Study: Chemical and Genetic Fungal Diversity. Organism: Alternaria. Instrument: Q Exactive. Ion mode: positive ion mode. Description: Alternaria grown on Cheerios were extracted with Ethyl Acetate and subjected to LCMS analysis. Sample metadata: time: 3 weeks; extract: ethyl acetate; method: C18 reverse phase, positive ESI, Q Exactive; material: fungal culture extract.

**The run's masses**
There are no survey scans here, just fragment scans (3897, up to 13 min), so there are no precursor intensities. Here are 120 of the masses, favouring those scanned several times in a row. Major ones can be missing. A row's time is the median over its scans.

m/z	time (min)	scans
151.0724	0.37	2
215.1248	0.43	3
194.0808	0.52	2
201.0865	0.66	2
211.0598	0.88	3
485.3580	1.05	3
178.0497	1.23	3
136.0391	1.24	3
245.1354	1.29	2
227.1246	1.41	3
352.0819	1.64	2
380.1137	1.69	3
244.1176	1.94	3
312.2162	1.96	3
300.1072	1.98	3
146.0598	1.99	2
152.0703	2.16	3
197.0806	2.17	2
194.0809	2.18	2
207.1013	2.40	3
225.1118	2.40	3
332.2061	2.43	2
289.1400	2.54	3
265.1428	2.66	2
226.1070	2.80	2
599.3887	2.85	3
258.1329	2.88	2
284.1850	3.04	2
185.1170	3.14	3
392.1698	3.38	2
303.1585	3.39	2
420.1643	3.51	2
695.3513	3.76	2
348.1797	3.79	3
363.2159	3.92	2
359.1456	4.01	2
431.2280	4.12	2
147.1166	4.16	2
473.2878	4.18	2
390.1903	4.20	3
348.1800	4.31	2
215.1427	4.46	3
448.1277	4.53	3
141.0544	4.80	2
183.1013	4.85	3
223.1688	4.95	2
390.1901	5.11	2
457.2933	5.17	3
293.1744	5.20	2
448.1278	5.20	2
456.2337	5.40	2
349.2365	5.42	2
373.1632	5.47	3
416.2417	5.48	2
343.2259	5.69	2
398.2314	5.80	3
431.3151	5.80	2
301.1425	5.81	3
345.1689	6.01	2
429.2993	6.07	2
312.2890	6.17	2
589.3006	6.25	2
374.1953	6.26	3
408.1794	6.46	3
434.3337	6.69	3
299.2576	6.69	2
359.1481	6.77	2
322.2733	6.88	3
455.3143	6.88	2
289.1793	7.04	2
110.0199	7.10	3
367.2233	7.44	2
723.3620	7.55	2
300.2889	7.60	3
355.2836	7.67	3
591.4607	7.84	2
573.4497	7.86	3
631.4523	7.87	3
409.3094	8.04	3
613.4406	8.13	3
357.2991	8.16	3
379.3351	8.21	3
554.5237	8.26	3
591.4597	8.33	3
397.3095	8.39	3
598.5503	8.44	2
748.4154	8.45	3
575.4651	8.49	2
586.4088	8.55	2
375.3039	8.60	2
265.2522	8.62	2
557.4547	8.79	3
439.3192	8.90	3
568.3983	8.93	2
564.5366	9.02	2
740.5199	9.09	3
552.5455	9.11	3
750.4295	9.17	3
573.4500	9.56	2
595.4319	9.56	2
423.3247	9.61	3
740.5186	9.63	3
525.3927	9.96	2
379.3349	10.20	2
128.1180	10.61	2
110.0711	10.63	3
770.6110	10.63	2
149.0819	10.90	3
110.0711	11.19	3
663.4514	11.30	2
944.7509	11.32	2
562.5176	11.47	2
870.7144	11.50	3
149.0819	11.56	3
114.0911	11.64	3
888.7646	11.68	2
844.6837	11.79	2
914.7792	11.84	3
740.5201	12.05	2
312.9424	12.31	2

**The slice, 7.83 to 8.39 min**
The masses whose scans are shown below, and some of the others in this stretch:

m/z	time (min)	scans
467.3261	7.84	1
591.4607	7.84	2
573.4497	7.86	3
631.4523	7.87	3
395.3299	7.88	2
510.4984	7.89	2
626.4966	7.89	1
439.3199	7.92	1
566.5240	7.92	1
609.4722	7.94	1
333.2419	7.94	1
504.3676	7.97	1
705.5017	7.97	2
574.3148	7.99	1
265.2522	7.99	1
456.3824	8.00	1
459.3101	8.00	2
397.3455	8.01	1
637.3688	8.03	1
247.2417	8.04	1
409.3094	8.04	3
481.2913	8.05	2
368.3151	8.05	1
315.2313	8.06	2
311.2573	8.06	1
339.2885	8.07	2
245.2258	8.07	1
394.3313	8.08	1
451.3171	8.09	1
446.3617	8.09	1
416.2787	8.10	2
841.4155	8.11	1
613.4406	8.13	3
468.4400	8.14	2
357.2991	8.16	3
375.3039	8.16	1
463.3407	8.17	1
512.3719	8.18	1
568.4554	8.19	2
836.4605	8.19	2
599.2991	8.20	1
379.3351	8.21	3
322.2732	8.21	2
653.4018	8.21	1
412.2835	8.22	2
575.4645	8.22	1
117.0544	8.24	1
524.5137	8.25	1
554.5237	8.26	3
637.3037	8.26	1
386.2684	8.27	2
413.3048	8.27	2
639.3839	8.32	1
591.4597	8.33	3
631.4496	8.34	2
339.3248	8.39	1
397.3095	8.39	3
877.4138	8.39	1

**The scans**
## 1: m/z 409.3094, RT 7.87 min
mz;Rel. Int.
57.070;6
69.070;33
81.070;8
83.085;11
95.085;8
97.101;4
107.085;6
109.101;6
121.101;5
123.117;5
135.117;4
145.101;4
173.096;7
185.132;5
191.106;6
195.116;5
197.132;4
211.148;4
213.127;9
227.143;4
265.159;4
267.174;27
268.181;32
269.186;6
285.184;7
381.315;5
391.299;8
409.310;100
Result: Tentative composition C28H41O2+. Likely class: Steroids and steroid derivatives.
Assigned peaks:
- 409.310 precursor
- 391.299 C28H39O+ loss of H2O
- 381.315 C27H41O+ loss of CO
- 285.184 C19H25O2+
- 268.181 C19H24O+•
- 267.174 C19H23O+
- 265.159 C19H21O+
- 227.143 C16H19O+
- 213.127 C15H17O+
- 211.148 C16H19+
- 197.132 C15H17+
- 195.116 C15H15+
- 191.106 C12H15O2+
- 185.132 C14H17+
- 173.096 C12H13O+
- 145.101 C11H13+
- 135.117 C10H15+
- 123.117 C9H15+
- 109.101 C8H13+
- 107.085 C8H11+
- 97.101 C7H13+
- 95.085 C7H11+
- 83.085 C6H11+
- 81.070 C6H9+
- 69.070 C5H9+
- 57.070 C4H9+

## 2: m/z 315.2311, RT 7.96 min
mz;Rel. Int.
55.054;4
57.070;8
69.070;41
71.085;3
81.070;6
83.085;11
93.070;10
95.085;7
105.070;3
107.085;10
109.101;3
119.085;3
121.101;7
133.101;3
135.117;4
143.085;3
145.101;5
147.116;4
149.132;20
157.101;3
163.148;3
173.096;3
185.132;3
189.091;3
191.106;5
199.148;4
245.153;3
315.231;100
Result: Composition C21H31O2+; not identified further.
Assigned peaks:
- 315.231 precursor
- 245.153 C16H21O2+ loss of C5H10
- 199.148 C15H19+
- 191.106 C12H15O2+
- 189.091 C12H13O2+
- 185.132 C14H17+
- 173.096 C12H13O+
- 163.148 C12H19+
- 157.101 C12H13+
- 149.132 C11H17+
- 145.101 C11H13+
- 143.085 C11H11+
- 135.117 C10H15+
- 119.085 C9H11+
- 109.101 C8H13+
- 107.085 C8H11+
- 105.070 C8H9+
- 95.085 C7H11+
- 93.070 C7H9+
- 83.085 C6H11+
- 81.070 C6H9+
- 71.085 C5H11+
- 69.070 C5H9+
- 57.070 C4H9+
- 55.054 C4H7+

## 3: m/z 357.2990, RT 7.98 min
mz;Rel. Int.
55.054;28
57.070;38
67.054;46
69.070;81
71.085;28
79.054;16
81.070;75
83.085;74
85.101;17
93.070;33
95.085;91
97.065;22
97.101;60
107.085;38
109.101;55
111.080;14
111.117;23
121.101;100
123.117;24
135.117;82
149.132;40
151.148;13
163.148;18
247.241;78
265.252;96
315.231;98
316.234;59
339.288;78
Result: Likely formula C21H40O4 ([M+H]+, ion C21H41O4+). Likely class: Glycerolipids.
Assigned peaks:
- 339.288 C21H39O3+ loss of H2O
- 265.252 C18H33O+ loss of C3H8O3
- 247.241 C18H31+
- 163.148 C12H19+
- 151.148 C11H19+
- 149.132 C11H17+
- 135.117 C10H15+
- 123.117 C9H15+
- 111.117 C8H15+
- 111.080 C7H11O+
- 109.101 C8H13+
- 107.085 C8H11+
- 97.101 C7H13+
- 97.065 C6H9O+
- 95.085 C7H11+
- 93.070 C7H9+
- 85.101 C6H13+
- 83.085 C6H11+
- 81.070 C6H9+
- 79.054 C6H7+
- 71.085 C5H11+
- 69.070 C5H9+
- 67.054 C5H7+
- 57.070 C4H9+
- 55.054 C4H7+

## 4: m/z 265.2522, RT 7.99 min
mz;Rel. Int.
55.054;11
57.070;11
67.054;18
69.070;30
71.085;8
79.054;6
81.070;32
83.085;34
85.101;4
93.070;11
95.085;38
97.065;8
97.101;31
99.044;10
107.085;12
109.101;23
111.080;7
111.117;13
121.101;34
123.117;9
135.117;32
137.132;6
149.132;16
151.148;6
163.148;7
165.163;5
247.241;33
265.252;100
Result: Composition C18H33O+; not identified further. Likely class: Fatty Acyls.
Assigned peaks:
- 265.252 precursor
- 247.241 C18H31+ loss of H2O
- 165.163 C12H21+
- 163.148 C12H19+
- 151.148 C11H19+
- 149.132 C11H17+
- 137.132 C10H17+
- 135.117 C10H15+
- 123.117 C9H15+
- 111.117 C8H15+
- 111.080 C7H11O+
- 109.101 C8H13+
- 107.085 C8H11+
- 97.101 C7H13+
- 97.065 C6H9O+
- 95.085 C7H11+
- 93.070 C7H9+
- 85.101 C6H13+
- 83.085 C6H11+
- 81.070 C6H9+
- 79.054 C6H7+
- 71.085 C5H11+
- 69.070 C5H9+
- 67.054 C5H7+
- 57.070 C4H9+
- 55.054 C4H7+

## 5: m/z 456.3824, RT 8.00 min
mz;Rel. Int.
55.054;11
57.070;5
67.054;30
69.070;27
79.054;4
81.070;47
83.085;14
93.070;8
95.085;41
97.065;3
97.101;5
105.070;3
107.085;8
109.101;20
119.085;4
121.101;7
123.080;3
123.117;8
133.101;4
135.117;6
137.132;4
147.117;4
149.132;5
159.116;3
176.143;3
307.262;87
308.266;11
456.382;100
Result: Tentative composition C30H50NO2+.
Assigned peaks:
- 456.382 precursor
- 307.262 C20H35O2+
- 149.132 C11H17+
- 137.132 C10H17+
- 135.117 C10H15+
- 123.117 C9H15+
- 119.085 C9H11+
- 109.101 C8H13+
- 107.085 C8H11+
- 97.101 C7H13+
- 95.085 C7H11+
- 93.070 C7H9+
- 83.085 C6H11+
- 81.070 C6H9+
- 79.054 C6H7+
- 69.070 C5H9+
- 67.054 C5H7+
- 57.070 C4H9+
- 55.054 C4H7+

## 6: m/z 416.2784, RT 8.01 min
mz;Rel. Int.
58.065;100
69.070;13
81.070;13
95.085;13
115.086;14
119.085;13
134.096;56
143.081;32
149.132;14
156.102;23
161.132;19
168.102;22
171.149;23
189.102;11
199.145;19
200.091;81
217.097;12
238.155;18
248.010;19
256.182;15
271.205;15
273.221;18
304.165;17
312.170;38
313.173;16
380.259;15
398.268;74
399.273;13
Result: Likely formula C25H37NO4 ([M+H]+, ion C25H38NO4+).
Ranked candidates for C25H37NO4 [M+H]+:
- CC1CC(C)C2C(C=CC(C3(C)OC3C)C2C(=O)C2=C(O)C(C(C)C)N(C)C2=O)C1, p=27%
- something else, p=73%
Assigned peaks:
- 398.268 C25H36NO3+ loss of H2O
- 380.259 C25H34NO2+ loss of 2 H2O
- 273.221 C19H29O+
- 271.205 C19H27O+
- 256.182 C18H24O+•
- 200.091 C9H14NO4+
- 168.102 C9H14NO2+
- 161.132 C12H17+
- 156.102 C8H14NO2+
- 149.132 C11H17+
- 134.096 C9H12N+
- 119.085 C9H11+
- 95.085 C7H11+
- 81.070 C6H9+
- 69.070 C5H9+
- 58.065 C3H8N+

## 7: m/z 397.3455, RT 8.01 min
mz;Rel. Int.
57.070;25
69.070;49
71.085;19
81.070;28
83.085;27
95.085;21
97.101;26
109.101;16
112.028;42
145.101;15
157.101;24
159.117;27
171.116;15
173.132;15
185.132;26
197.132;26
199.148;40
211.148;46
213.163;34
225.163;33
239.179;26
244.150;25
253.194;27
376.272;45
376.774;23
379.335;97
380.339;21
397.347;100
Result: Composition C28H45O+; not identified further. Likely class: Steroids and steroid derivatives.
Assigned peaks:
- 397.347 precursor
- 379.335 C28H43+ loss of H2O
- 253.194 C19H25+
- 239.179 C18H23+
- 225.163 C17H21+
- 213.163 C16H21+
- 211.148 C16H19+
- 199.148 C15H19+
- 197.132 C15H17+
- 185.132 C14H17+
- 173.132 C13H17+
- 171.116 C13H15+
- 159.117 C12H15+
- 157.101 C12H13+
- 145.101 C11H13+
- 109.101 C8H13+
- 97.101 C7H13+
- 95.085 C7H11+
- 83.085 C6H11+
- 81.070 C6H9+
- 71.085 C5H11+
- 69.070 C5H9+
- 57.070 C4H9+

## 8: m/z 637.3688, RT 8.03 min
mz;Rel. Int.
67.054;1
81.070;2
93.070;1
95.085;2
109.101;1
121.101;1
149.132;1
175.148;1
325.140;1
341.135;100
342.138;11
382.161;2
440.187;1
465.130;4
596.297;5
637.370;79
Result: Ranked ion formulas (unconfirmed): C36H54NaO8+, score 0.24. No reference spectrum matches.

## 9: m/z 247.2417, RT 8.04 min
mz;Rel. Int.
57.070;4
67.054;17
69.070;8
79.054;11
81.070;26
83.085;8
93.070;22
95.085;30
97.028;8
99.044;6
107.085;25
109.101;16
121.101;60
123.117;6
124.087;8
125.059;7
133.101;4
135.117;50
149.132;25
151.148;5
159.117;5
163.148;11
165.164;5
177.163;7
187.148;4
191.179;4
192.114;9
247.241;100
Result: Composition C18H31+; not identified further.
Assigned peaks:
- 247.241 precursor
- 191.179 C14H23+ loss of C4H8
- 177.163 C13H21+ loss of C5H10
- 165.164 C12H21+ loss of C6H10
- 163.148 C12H19+ loss of C6H12
- 151.148 C11H19+ loss of C7H12
- 149.132 C11H17+ loss of C7H14
- 135.117 C10H15+
- 123.117 C9H15+
- 109.101 C8H13+
- 107.085 C8H11+
- 95.085 C7H11+
- 93.070 C7H9+
- 83.085 C6H11+
- 81.070 C6H9+
- 79.054 C6H7+
- 69.070 C5H9+
- 67.054 C5H7+
- 57.070 C4H9+

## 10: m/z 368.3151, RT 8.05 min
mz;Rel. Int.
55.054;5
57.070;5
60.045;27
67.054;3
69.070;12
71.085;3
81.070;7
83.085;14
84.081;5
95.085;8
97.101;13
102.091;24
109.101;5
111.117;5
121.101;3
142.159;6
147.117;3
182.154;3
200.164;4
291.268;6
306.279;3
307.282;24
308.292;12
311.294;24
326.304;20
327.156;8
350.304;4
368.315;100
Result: Composition C22H42NO3+; not identified further.
Assigned peaks:
- 368.315 precursor
- 350.304 C22H40NO2+ loss of H2O
- 326.304 C20H40NO2+ loss of C2H2O
- 311.294 C20H39O2+ loss of C2H3NO
- 306.279 C20H36NO+ loss of C2H6O2
- 291.268 C20H35O+ loss of C2H7NO2
- 200.164 C11H22NO2+
- 182.154 C11H20NO+
- 142.159 C9H20N+
- 111.117 C8H15+
- 109.101 C8H13+
- 102.091 C5H12NO+
- 97.101 C7H13+
- 95.085 C7H11+
- 84.081 C5H10N+
- 83.085 C6H11+
- 81.070 C6H9+
- 71.085 C5H11+
- 69.070 C5H9+
- 67.054 C5H7+
- 60.045 C2H6NO+
- 57.070 C4H9+
- 55.054 C4H7+

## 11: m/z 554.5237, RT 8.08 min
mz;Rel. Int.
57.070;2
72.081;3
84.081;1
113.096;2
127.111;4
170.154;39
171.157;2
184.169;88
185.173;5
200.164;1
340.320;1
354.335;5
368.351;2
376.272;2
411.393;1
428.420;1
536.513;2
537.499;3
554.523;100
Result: Tentative composition C33H68N3O3+. This ion alone may not settle the call.
Assigned peaks:
- 554.523 precursor
- 354.335 C22H44NO2+
- 184.169 C11H22NO+
- 170.154 C10H20NO+
- 127.111 C8H15O+

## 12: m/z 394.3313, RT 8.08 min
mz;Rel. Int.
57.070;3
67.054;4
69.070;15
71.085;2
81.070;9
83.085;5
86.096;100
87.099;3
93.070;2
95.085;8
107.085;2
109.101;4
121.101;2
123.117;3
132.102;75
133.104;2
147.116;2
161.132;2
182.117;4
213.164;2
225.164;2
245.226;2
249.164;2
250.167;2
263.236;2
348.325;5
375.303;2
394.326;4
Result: FA 18:2 amide of leucine, C24H43NO3, [M+H]+ (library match). Class: N-acyl amide.
Assigned peaks:
- 348.325 C23H42NO+ loss of CH2O2
- 263.236 C18H31O+
- 245.226 C18H29+
- 161.132 C12H17+
- 132.102 C6H14NO2+
- 123.117 C9H15+
- 109.101 C8H13+
- 107.085 C8H11+
- 95.085 C7H11+
- 93.070 C7H9+
- 86.096 C5H12N+
- 83.085 C6H11+
- 81.070 C6H9+
- 71.085 C5H11+
- 69.070 C5H9+
- 67.054 C5H7+
- 57.070 C4H9+

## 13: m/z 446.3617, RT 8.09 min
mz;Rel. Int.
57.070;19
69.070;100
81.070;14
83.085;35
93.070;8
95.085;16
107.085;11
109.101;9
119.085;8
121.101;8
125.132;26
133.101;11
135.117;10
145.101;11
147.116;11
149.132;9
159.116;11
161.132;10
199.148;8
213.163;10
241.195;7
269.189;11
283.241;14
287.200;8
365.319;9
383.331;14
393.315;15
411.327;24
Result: Likely formula C28H44O3 ([M+NH4]+, ion C28H48NO3+).
Assigned peaks:
- 393.315 C28H41O+ loss of 2 H2O + NH3
- 383.331 C27H43O+ loss of CH5NO2
- 365.319 C27H41+
- 287.200 C19H27O2+
- 283.241 C21H31+
- 241.195 C18H25+
- 213.163 C16H21+
- 199.148 C15H19+
- 161.132 C12H17+
- 159.116 C12H15+
- 149.132 C11H17+
- 145.101 C11H13+
- 135.117 C10H15+
- 125.132 C9H17+
- 119.085 C9H11+
- 109.101 C8H13+
- 107.085 C8H11+
- 95.085 C7H11+
- 93.070 C7H9+
- 83.085 C6H11+
- 81.070 C6H9+
- 69.070 C5H9+
- 57.070 C4H9+

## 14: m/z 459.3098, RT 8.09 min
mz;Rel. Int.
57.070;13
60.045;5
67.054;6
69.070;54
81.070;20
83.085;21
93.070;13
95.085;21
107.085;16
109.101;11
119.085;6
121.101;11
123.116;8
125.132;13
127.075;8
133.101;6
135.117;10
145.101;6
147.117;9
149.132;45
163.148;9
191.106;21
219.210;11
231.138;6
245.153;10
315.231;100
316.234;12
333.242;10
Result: Composition C28H43O5+; not identified further. Likely class: Prenol lipids.
Assigned peaks:
- 333.242 C21H33O3+
- 315.231 C21H31O2+
- 245.153 C16H21O2+
- 231.138 C15H19O2+
- 219.210 C16H27+
- 191.106 C12H15O2+
- 163.148 C12H19+
- 149.132 C11H17+
- 145.101 C11H13+
- 135.117 C10H15+
- 127.075 C7H11O2+
- 125.132 C9H17+
- 123.116 C9H15+
- 119.085 C9H11+
- 109.101 C8H13+
- 107.085 C8H11+
- 95.085 C7H11+
- 93.070 C7H9+
- 83.085 C6H11+
- 81.070 C6H9+
- 69.070 C5H9+
- 67.054 C5H7+
- 57.070 C4H9+

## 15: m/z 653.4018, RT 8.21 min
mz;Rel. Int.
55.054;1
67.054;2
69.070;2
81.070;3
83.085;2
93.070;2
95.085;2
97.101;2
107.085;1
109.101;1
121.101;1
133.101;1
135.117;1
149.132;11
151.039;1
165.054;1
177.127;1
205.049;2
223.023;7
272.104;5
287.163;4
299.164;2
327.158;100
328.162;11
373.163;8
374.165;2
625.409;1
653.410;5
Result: Likely formula C37H58O8 ([M+Na]+, ion C37H58NaO8+). This scan alone may not settle the call.
Assigned peaks:
- 373.163 C21H25O6+
- 327.158 C20H23O4+
- 223.023 C10H7O6+
- 149.132 C11H17+

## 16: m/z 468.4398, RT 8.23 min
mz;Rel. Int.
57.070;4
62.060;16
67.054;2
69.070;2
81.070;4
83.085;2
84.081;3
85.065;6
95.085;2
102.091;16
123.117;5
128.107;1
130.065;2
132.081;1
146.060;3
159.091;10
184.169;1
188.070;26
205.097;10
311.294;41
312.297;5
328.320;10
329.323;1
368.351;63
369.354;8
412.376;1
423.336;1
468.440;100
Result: [M+H]+ of C29H57NO3; a weak lead is CCCCCCCCCCCCCCCCCC(=O)OCCN1C(C)(C)CC(O)CC1(C)C or something close to it. Likely class: Fatty Acyls.
Assigned peaks:
- 468.440 precursor
- 368.351 C23H46NO2+
- 328.320 C20H42NO2+
- 311.294 C20H39O2+
- 123.117 C9H15+
- 102.091 C5H12NO+
- 85.065 C5H9O+
- 84.081 C5H10N+
- 81.070 C6H9+
- 62.060 C2H8NO+
- 57.070 C4H9+

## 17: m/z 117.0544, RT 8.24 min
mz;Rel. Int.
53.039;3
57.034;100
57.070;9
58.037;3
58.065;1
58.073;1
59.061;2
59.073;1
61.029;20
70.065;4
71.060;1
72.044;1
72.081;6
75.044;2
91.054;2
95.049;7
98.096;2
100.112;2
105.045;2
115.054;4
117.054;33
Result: Likely formula C5H8O3 ([M+H]+, ion C5H9O3+). This scan alone may not settle the call.
Assigned peaks:
- 117.054 precursor
- 61.029 C2H5O2+ loss of C3H4O
- 57.034 C3H5O+ loss of C2H4O2

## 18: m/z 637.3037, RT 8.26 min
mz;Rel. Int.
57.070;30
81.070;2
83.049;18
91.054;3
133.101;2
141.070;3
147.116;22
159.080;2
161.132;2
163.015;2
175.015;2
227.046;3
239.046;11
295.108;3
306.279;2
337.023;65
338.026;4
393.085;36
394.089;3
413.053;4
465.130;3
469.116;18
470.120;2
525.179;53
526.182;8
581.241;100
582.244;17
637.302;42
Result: Tentative composition C33H51O8P2+.
Ranked candidates for C33H50O8P2 [M+H]+:
- CC(C)(C)c1ccc(OP2(=O)OCC3(CO2)COP(=O)(Oc2ccc(C(C)(C)C)cc2C(C)(C)C)OC3)c(C(C)(C)C)c1, p=47%
- something else, p=53%
Assigned peaks:
- 637.302 precursor
- 581.241 C29H43O8P2+ loss of C4H8
- 525.179 C25H35O8P2+
- 469.116 C21H27O8P2+
- 393.085 C15H23O8P2+
- 337.023 C11H15O8P2+
- 239.046 C11H12O4P+
- 83.049 C5H7O+
- 57.070 C4H9+

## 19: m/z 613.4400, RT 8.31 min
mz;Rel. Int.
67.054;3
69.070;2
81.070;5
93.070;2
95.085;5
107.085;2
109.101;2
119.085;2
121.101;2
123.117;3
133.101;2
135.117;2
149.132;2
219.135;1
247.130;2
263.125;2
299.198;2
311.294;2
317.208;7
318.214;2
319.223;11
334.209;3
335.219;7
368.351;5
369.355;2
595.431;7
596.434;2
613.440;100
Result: Losses from the precursor: H2O to 595.431. Fragments with one fitting formula: 149.132 C11H17+, 135.117 C10H15+, 123.117 C9H15+, 119.085 C9H11+, 109.101 C8H13+, 107.085 C8H11+, 95.085 C7H11+, 93.070 C7H9+, 81.070 C6H9+, 69.070 C5H9+, 67.054 C5H7+. Formula: undetermined. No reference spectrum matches.

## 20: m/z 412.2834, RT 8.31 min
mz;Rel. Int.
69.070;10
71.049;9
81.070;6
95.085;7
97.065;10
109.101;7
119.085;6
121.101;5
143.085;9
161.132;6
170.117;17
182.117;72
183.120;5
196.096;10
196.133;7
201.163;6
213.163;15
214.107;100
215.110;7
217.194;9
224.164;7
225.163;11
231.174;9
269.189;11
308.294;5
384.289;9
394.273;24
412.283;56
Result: Composition C26H38NO3+; not identified further. Likely class: Prenol lipids.
Assigned peaks:
- 412.283 precursor
- 394.273 C26H36NO2+ loss of H2O
- 384.289 C25H38NO2+ loss of CO
- 269.189 C19H25O+
- 231.174 C16H23O+
- 225.163 C17H21+
- 224.164 C13H22NO2+
- 217.194 C16H25+
- 213.163 C16H21+
- 201.163 C15H21+
- 196.133 C11H18NO2+
- 196.096 C10H14NO3+
- 182.117 C10H16NO2+
- 170.117 C9H16NO2+
- 161.132 C12H17+
- 143.085 C11H11+
- 119.085 C9H11+
- 109.101 C8H13+
- 97.065 C6H9O+
- 95.085 C7H11+
- 81.070 C6H9+
- 71.049 C4H7O+
- 69.070 C5H9+

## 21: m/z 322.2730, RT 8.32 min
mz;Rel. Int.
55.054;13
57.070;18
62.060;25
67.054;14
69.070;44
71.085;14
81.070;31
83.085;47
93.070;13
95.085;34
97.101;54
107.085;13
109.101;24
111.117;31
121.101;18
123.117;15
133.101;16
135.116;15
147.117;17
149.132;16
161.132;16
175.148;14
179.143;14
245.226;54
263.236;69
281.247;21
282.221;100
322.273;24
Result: Composition C20H36NO2+; not identified further.
Assigned peaks:
- 322.273 precursor
- 281.247 C18H33O2+ loss of C2H3N
- 263.236 C18H31O+ loss of C2H5NO
- 245.226 C18H29+ loss of C2H7NO2
- 179.143 C12H19O+
- 175.148 C13H19+
- 161.132 C12H17+
- 149.132 C11H17+
- 135.116 C10H15+
- 123.117 C9H15+
- 111.117 C8H15+
- 109.101 C8H13+
- 107.085 C8H11+
- 97.101 C7H13+
- 95.085 C7H11+
- 93.070 C7H9+
- 83.085 C6H11+
- 81.070 C6H9+
- 71.085 C5H11+
- 69.070 C5H9+
- 67.054 C5H7+
- 62.060 C2H8NO+
- 57.070 C4H9+
- 55.054 C4H7+

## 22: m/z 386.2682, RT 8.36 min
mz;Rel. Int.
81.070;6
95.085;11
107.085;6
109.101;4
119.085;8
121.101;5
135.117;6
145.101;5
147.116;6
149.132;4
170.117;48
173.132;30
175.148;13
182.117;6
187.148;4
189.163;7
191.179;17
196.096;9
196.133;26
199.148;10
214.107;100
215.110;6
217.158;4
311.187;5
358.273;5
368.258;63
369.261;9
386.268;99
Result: Likely formula C24H35NO3 ([M+H]+, ion C24H36NO3+).
Assigned peaks:
- 386.268 precursor
- 368.258 C24H34NO2+ loss of H2O
- 358.273 C23H36NO2+ loss of CO
- 217.158 C15H21O+
- 199.148 C15H19+
- 196.133 C11H18NO2+
- 196.096 C10H14NO3+
- 191.179 C14H23+
- 189.163 C14H21+
- 187.148 C14H19+
- 182.117 C10H16NO2+
- 175.148 C13H19+
- 173.132 C13H17+
- 170.117 C9H16NO2+
- 149.132 C11H17+
- 145.101 C11H13+
- 135.117 C10H15+
- 119.085 C9H11+
- 109.101 C8H13+
- 107.085 C8H11+
- 95.085 C7H11+
- 81.070 C6H9+

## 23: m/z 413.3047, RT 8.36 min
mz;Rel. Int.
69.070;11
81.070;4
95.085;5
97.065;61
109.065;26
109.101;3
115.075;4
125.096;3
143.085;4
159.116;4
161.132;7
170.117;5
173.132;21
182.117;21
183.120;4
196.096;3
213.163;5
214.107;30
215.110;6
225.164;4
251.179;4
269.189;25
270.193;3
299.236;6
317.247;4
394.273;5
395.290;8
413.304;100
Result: Tentative composition C27H41O3+.
Ranked candidates for C27H40O3 [M+H]+:
- spirost-4-en-3-one, CC1CCC2(OC1)OC1CC3C4CCC5=CC(=O)CCC5(C)C4CCC3(C)C1C2C, p=44%
- something else, p=56%
Assigned peaks:
- 413.304 precursor
- 317.247 C21H33O2+ loss of C6H8O
- 299.236 C21H31O+
- 269.189 C19H25O+
- 251.179 C19H23+
- 225.164 C17H21+
- 213.163 C16H21+
- 173.132 C13H17+
- 161.132 C12H17+
- 159.116 C12H15+
- 143.085 C11H11+
- 125.096 C8H13O+
- 115.075 C6H11O2+
- 109.101 C8H13+
- 109.065 C7H9O+
- 97.065 C6H9O+
- 95.085 C7H11+
- 81.070 C6H9+
- 69.070 C5H9+

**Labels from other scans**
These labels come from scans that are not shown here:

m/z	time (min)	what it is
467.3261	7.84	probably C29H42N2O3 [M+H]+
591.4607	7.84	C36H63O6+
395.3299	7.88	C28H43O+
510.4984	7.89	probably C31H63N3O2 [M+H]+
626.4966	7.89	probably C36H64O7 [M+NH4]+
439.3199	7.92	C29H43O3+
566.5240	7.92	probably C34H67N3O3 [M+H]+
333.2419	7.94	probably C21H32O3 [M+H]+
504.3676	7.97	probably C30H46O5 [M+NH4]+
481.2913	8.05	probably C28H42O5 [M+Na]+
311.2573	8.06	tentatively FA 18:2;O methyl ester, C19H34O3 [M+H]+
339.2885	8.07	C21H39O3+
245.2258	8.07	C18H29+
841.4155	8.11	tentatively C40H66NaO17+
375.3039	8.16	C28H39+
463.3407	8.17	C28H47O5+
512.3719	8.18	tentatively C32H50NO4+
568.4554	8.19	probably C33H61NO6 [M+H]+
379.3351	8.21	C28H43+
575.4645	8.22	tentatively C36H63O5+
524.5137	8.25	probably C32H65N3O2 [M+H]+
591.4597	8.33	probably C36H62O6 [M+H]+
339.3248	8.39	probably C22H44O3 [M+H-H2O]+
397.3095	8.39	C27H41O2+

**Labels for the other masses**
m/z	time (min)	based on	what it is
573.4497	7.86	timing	probably [M+H-2H2O]+ of the molecule that gives 626.4966 (C36H64O7)
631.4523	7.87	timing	probably [M+Na]+ of the molecule that gives 626.4966 (C36H64O7)
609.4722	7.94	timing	probably [M+H]+ of the molecule that gives 626.4966 (C36H64O7)
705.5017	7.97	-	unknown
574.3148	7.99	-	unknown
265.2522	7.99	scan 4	C18H33O+
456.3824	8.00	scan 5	tentatively C30H50NO2+
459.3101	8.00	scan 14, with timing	probably [M+H]+ of the molecule that gives 481.2913 (C28H42O5)
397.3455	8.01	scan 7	C28H45O+
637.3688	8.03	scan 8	unknown
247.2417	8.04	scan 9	C18H31+
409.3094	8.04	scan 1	tentatively C28H41O2+
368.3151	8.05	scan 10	C22H42NO3+
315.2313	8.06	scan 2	C21H31O2+
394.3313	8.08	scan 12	putatively FA 18:2 amide of leucine, C24H43NO3 [M+H]+
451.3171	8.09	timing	probably [M+Na]+ of the molecule that gives 446.3617 (C28H44O3)
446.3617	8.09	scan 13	probably C28H44O3 [M+NH4]+
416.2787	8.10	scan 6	probably C25H37NO4 [M+H]+
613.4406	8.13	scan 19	unknown
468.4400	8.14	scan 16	tentatively CCCCCCCCCCCCCCCCCC(=O)OCCN1C(C)(C)CC(O)CC1(C)C or an isomer, C29H57NO3 [M+H]+, usually a lab contaminant
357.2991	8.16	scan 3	probably C21H40O4 [M+H]+
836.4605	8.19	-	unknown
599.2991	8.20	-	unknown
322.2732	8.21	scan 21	C20H36NO2+
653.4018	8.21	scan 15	probably C37H58O8 [M+Na]+
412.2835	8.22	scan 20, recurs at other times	C26H38NO3+ (perhaps background, or a peak's tail)
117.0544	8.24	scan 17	probably C5H8O3 [M+H]+
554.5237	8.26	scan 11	tentatively C33H68N3O3+
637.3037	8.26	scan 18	tentatively C33H51O8P2+
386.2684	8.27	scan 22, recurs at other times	probably C24H35NO3 [M+H]+ (perhaps background, or a peak's tail)
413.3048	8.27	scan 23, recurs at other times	tentatively C27H41O3+ (perhaps background, or a peak's tail)
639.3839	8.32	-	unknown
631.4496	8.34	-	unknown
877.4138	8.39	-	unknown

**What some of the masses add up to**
- At 7.89 min, 4 masses probably come from one molecule, C36H64O7: 626.4966 [M+NH4]+, 609.4722 [M+H]+, 631.4523 [M+Na]+ and 573.4497 [M+H-2H2O]+.
- At 8.05 min, 2 masses probably come from one molecule, C28H42O5: 481.2913 [M+Na]+ and 459.3101 [M+H]+.
- At 8.09 min, 2 masses probably come from one molecule, C28H44O3: 446.3617 [M+NH4]+ and 451.3171 [M+Na]+.